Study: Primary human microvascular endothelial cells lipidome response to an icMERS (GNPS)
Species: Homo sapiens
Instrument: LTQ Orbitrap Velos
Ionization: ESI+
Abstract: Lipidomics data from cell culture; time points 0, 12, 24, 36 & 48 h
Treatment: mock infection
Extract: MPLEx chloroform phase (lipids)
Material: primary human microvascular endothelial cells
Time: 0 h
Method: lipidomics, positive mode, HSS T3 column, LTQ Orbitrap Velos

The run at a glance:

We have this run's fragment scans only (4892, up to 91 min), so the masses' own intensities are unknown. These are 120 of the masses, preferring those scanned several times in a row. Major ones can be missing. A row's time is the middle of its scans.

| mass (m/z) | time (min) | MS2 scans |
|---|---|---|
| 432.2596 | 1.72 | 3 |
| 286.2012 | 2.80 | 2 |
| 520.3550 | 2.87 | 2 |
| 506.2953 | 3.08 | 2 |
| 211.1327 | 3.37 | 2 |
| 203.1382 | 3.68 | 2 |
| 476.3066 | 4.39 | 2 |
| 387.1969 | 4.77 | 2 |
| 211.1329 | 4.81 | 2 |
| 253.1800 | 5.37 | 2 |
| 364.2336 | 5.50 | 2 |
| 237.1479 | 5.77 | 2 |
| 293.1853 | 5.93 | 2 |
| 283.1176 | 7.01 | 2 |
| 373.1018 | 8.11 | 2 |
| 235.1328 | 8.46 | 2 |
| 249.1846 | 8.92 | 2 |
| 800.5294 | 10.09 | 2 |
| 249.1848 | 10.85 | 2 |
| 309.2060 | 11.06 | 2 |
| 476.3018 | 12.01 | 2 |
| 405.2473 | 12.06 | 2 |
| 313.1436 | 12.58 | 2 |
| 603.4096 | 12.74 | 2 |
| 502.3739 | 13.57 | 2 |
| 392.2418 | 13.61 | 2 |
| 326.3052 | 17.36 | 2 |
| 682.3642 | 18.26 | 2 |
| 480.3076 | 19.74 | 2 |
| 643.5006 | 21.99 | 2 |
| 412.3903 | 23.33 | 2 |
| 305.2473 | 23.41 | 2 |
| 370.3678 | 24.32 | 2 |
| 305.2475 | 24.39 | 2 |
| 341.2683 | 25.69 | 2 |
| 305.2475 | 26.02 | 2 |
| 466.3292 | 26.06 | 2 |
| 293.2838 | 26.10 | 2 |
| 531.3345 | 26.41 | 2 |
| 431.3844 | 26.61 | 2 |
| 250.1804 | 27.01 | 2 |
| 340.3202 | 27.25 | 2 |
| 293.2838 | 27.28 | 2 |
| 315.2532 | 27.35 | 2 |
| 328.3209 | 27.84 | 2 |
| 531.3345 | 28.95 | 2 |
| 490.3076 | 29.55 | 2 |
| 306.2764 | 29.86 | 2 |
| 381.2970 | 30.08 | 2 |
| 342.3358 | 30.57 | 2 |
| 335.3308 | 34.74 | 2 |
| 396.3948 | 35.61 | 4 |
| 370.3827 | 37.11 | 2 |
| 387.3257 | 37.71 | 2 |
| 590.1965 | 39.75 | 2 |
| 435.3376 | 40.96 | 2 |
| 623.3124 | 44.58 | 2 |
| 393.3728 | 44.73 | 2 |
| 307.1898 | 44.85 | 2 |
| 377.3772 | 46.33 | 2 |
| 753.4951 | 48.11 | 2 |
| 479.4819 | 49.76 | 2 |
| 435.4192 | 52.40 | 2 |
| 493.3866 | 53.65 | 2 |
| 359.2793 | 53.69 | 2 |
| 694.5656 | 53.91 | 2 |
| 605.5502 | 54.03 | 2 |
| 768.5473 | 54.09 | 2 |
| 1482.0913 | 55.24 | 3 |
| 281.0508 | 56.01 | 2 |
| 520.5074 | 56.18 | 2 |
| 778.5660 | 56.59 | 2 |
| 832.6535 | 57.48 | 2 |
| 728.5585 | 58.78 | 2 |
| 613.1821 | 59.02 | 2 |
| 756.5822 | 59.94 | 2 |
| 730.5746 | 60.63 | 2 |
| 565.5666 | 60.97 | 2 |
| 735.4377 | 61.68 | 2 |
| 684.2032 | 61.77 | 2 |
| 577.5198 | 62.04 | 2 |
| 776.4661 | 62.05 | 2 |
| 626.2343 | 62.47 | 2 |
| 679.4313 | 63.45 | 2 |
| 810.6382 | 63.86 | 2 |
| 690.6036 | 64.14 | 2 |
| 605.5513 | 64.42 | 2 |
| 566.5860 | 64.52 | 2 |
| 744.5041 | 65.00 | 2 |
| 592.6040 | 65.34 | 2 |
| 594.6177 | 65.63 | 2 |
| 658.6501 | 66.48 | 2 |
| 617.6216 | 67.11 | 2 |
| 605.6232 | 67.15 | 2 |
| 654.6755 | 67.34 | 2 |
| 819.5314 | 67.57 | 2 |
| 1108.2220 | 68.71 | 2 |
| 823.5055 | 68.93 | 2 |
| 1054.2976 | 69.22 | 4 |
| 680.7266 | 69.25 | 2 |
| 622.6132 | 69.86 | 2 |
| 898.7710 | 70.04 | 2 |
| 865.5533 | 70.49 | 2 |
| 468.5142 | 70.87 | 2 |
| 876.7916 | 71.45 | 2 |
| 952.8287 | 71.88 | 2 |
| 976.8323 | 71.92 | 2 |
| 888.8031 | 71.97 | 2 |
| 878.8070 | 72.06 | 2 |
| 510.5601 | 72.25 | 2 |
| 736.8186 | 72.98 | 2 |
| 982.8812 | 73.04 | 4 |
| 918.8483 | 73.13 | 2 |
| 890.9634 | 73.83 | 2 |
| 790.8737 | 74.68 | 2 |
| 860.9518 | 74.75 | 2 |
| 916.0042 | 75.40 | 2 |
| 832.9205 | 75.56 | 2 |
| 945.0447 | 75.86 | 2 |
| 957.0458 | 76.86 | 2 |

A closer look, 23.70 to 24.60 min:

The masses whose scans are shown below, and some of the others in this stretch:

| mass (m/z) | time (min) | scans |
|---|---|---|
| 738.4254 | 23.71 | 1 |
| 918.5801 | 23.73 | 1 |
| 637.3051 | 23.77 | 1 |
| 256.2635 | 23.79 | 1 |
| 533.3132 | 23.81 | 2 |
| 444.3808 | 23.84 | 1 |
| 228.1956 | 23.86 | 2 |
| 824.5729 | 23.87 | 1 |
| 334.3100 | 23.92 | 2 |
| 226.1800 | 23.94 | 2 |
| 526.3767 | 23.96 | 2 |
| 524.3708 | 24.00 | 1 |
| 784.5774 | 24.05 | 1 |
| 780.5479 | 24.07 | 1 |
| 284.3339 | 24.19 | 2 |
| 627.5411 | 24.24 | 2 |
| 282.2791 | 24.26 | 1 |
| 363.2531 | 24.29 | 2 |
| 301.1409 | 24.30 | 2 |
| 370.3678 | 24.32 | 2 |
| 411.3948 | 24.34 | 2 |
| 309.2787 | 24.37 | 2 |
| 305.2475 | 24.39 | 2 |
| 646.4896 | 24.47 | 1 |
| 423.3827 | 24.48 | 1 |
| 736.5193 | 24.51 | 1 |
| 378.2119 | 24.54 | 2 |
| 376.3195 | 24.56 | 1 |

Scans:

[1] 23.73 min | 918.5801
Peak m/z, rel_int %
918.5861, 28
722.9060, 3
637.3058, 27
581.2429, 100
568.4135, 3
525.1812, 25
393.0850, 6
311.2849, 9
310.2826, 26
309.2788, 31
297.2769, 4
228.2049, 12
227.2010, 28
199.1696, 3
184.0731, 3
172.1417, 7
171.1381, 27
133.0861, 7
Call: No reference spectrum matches. No formula scored well. By mass alone: 171.1381 C10H19O2+, 133.0861 C6H13O3+.

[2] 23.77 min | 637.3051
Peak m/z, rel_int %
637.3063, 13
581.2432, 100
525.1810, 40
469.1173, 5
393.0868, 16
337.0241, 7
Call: Tentative composition C33H51O8P2+. Another ion of the same compound would help confirm this.

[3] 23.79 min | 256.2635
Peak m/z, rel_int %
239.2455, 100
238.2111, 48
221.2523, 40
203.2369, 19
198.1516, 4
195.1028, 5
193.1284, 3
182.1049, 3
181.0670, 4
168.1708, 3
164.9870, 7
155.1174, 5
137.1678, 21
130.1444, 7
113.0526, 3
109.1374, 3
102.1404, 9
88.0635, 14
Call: Tentative composition C16H34NO+. Some main peaks are unassigned, so the spectrum may be mixed.

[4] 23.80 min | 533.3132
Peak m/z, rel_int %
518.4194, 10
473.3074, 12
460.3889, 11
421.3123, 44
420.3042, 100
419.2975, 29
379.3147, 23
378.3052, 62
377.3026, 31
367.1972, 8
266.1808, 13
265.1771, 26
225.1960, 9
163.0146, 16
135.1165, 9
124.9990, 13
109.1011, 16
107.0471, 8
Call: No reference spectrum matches. No formula scored well. By mass alone: 135.1165 C10H15+, 109.1011 C8H13+.

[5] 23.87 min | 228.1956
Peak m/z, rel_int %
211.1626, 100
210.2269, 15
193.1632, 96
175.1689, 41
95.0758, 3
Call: Tentative composition C13H26NO2+. Some main peaks are unassigned, so the spectrum may be mixed.

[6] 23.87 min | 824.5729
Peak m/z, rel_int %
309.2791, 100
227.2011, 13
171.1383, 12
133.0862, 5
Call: Tentative composition C42H82NO14+.
Possible structures for C42H78O14 [M+NH4]+ (probability):
- CCCCCCCCC=CCCCCCCCC(=O)OCCOCCOCCOCCOCCOCCOCCOCCOCCOC(=O)CCCCC(=O)O (in silico): 0.16
- not listed: 0.84

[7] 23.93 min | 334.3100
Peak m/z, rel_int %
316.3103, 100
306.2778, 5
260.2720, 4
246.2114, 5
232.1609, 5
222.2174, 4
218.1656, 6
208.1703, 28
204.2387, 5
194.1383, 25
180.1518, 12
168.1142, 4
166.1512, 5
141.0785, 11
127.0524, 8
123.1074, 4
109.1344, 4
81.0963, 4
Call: Ion formula C22H40NO+; adduct and structure open. A better scan would help confirm this. Some main peaks are unassigned, so the spectrum may be mixed.

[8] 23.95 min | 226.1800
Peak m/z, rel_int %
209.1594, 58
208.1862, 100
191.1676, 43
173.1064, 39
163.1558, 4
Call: Ion formula C13H24NO2+; adduct and structure open. A better scan would help confirm this. Some main peaks are unassigned, so the spectrum may be mixed.

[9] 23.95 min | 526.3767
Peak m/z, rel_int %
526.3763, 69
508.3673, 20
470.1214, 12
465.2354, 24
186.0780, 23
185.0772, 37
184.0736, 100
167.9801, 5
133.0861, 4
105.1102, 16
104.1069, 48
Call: Tentative composition C26H55NO7P+. What was isolated is the M+2 isotope of that ion.

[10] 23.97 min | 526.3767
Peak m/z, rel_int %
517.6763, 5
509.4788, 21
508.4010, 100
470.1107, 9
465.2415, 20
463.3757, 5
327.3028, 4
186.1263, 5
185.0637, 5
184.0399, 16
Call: Tentative composition C26H55NO7P+. What was isolated is the M+2 isotope of that ion.

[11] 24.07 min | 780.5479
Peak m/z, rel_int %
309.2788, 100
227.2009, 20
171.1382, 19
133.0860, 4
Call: Likely formula C40H74O13 ([M+NH4]+, ion C40H78NO13+).
Possible structures for C40H74O13 [M+NH4]+ (probability):
- CCCCCCCCC=CCCCCCCCC(=O)OCCOCCOCCOCCOCCOCCOCCOCCOC(=O)CCCCC(=O)O (in silico): 0.19
- not listed: 0.81

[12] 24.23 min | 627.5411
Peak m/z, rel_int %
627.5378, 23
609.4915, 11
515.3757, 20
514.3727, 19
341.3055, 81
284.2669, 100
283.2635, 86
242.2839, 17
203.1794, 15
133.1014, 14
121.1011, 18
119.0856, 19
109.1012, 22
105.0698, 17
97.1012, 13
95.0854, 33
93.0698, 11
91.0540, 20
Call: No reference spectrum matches. No formula scored well. By mass alone: 121.1011 C9H13+, 119.0856 C9H11+, 109.1012 C8H13+, 95.0854 C7H11+, 91.0540 C7H7+.

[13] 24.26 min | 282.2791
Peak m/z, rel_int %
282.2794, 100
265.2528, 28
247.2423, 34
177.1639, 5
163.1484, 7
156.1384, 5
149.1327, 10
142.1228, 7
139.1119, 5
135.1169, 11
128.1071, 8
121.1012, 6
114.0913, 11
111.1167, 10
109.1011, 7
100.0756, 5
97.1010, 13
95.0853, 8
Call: A weak lead: FA 18:1 amide, C18H35NO, [M+H]+.

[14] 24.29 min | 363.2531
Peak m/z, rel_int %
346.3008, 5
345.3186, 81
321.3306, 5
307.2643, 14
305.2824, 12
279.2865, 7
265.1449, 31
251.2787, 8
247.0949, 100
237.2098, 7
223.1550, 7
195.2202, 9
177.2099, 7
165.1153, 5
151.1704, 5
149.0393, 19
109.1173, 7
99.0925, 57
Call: Ion formula C22H35O4+; adduct and structure open. A better scan would help confirm this. Some main peaks are unassigned, so the spectrum may be mixed.

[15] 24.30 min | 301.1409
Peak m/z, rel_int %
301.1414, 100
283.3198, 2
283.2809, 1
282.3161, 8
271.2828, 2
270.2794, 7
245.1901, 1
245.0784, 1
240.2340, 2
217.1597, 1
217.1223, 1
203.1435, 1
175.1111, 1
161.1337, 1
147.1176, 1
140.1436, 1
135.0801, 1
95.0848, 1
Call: Ion formula C16H22NaO4+; adduct and structure open. Another ion of the same compound would help confirm this.

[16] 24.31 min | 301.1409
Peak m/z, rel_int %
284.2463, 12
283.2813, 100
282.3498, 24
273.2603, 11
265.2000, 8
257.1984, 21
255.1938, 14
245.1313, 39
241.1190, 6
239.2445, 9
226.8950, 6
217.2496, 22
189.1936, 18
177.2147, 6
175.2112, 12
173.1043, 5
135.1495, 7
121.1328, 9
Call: Ion formula C16H22NaO4+; adduct and structure open. Another ion of the same compound would help confirm this. Some main peaks are unassigned, so the spectrum may be mixed.

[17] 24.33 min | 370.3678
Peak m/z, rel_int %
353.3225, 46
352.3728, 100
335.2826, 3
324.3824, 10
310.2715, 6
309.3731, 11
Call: Tentative composition C23H48NO2+. A better scan would help confirm this. Some main peaks are unassigned, so the spectrum may be mixed.

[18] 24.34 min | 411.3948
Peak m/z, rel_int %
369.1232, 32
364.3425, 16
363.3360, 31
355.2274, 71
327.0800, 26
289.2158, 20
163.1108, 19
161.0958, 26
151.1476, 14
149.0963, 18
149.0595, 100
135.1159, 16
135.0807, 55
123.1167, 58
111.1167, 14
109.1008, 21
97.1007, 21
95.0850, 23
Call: Ion formula C25H51N2O2+; adduct and structure open. Another ion of the same compound would help confirm this.

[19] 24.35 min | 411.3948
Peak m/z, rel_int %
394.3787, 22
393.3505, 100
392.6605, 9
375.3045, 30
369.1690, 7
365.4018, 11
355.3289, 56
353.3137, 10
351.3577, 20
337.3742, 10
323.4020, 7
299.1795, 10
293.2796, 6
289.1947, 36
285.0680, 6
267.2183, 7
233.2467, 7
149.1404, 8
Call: Tentative composition C25H51N2O2+. Another ion of the same compound would help confirm this. Some main peaks are unassigned, so the spectrum may be mixed.

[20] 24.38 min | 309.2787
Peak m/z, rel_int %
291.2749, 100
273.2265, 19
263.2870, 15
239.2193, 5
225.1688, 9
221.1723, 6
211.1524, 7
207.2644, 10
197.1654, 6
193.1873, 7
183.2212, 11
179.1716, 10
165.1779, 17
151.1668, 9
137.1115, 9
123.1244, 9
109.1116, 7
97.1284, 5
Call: Tentative composition C20H37O2+. Some main peaks are unassigned, so the spectrum may be mixed.

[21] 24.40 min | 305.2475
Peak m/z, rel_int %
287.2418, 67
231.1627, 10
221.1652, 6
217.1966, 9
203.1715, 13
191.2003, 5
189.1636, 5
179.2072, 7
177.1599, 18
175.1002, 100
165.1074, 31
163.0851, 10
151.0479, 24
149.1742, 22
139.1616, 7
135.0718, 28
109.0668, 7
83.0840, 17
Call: Tentative composition C20H33O2+. Some main peaks are unassigned, so the spectrum may be mixed.

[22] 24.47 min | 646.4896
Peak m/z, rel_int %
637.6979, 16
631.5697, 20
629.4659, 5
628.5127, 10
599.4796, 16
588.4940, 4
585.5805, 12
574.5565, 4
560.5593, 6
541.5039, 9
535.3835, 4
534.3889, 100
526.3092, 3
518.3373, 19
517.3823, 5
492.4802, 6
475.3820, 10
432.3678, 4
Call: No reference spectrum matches. No formula scored well.

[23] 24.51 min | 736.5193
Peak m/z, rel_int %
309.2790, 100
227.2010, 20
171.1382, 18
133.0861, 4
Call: Likely formula C38H70O12 ([M+NH4]+, ion C38H74NO12+).
Possible structures for C38H70O12 [M+NH4]+ (probability):
- CCCCCCCCC=CCCCCCCCC(=O)OCCOCCOCCOCCOCCOCCOCCOC(=O)CCCCC(=O)O (in silico): 0.20
- not listed: 0.80

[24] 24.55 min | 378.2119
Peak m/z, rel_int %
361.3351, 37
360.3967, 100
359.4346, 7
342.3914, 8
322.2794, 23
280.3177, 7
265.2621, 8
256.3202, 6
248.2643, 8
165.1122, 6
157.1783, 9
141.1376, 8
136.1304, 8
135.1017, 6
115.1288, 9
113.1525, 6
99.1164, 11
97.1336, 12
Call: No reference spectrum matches. No formula scored well. By mass alone: 135.1017 C6H15O3+, 99.1164 C7H15+.

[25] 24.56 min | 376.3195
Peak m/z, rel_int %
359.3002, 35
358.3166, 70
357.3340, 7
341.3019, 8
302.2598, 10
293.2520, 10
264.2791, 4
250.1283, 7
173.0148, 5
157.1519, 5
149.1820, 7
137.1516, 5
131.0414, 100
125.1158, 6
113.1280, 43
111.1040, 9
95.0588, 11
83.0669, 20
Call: Tentative composition C24H42NO2+. A better scan would help confirm this. Some main peaks are unassigned, so the spectrum may be mixed.

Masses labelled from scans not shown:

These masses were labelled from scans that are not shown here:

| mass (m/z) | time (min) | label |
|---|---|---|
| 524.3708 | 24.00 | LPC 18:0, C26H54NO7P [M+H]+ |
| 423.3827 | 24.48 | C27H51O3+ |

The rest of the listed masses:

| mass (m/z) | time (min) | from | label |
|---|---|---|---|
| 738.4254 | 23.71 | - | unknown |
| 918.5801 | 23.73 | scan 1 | unknown |
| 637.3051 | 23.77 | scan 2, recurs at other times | tentatively C33H51O8P2+ (perhaps background, or a peak's tail) |
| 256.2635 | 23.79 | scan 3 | tentatively C16H34NO+ (the spectrum may be mixed) |
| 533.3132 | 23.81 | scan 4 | unknown |
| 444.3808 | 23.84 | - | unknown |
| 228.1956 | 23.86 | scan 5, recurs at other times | tentatively C13H26NO2+ (the spectrum may be mixed) (perhaps background, or a peak's tail) |
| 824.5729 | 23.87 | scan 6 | tentatively C42H82NO14+ |
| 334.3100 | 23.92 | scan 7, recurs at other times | probably C22H40NO+ (the spectrum may be mixed) (perhaps background, or a peak's tail) |
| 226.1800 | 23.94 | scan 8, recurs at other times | probably C13H24NO2+ (the spectrum may be mixed) (perhaps background, or a peak's tail) |
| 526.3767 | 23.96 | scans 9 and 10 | perhaps an isotope peak of C26H55NO7P+ |
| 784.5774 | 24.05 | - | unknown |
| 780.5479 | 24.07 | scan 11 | probably C40H74O13 [M+NH4]+ |
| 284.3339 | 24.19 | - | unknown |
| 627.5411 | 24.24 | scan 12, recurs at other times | unknown (perhaps background, or a peak's tail) |
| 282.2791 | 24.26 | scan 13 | tentatively FA 18:1 amide, C18H35NO [M+H]+, usually a lab contaminant |
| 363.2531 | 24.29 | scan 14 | probably C22H35O4+ (the spectrum may be mixed) |
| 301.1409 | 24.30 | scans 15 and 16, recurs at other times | probably C16H22NaO4+ (perhaps background, or a peak's tail) |
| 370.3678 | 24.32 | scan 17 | tentatively C23H48NO2+ (the spectrum may be mixed) |
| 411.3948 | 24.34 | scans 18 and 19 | probably C25H51N2O2+ |
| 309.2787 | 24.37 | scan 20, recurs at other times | tentatively C20H37O2+ (the spectrum may be mixed) (perhaps background, or a peak's tail) |
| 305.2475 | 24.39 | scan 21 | tentatively C20H33O2+ (the spectrum may be mixed) |
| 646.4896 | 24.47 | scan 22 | unknown |
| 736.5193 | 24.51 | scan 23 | probably C38H70O12 [M+NH4]+ |
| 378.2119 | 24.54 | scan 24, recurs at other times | unknown (perhaps background, or a peak's tail) |
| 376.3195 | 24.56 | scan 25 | tentatively C24H42NO2+ (the spectrum may be mixed) |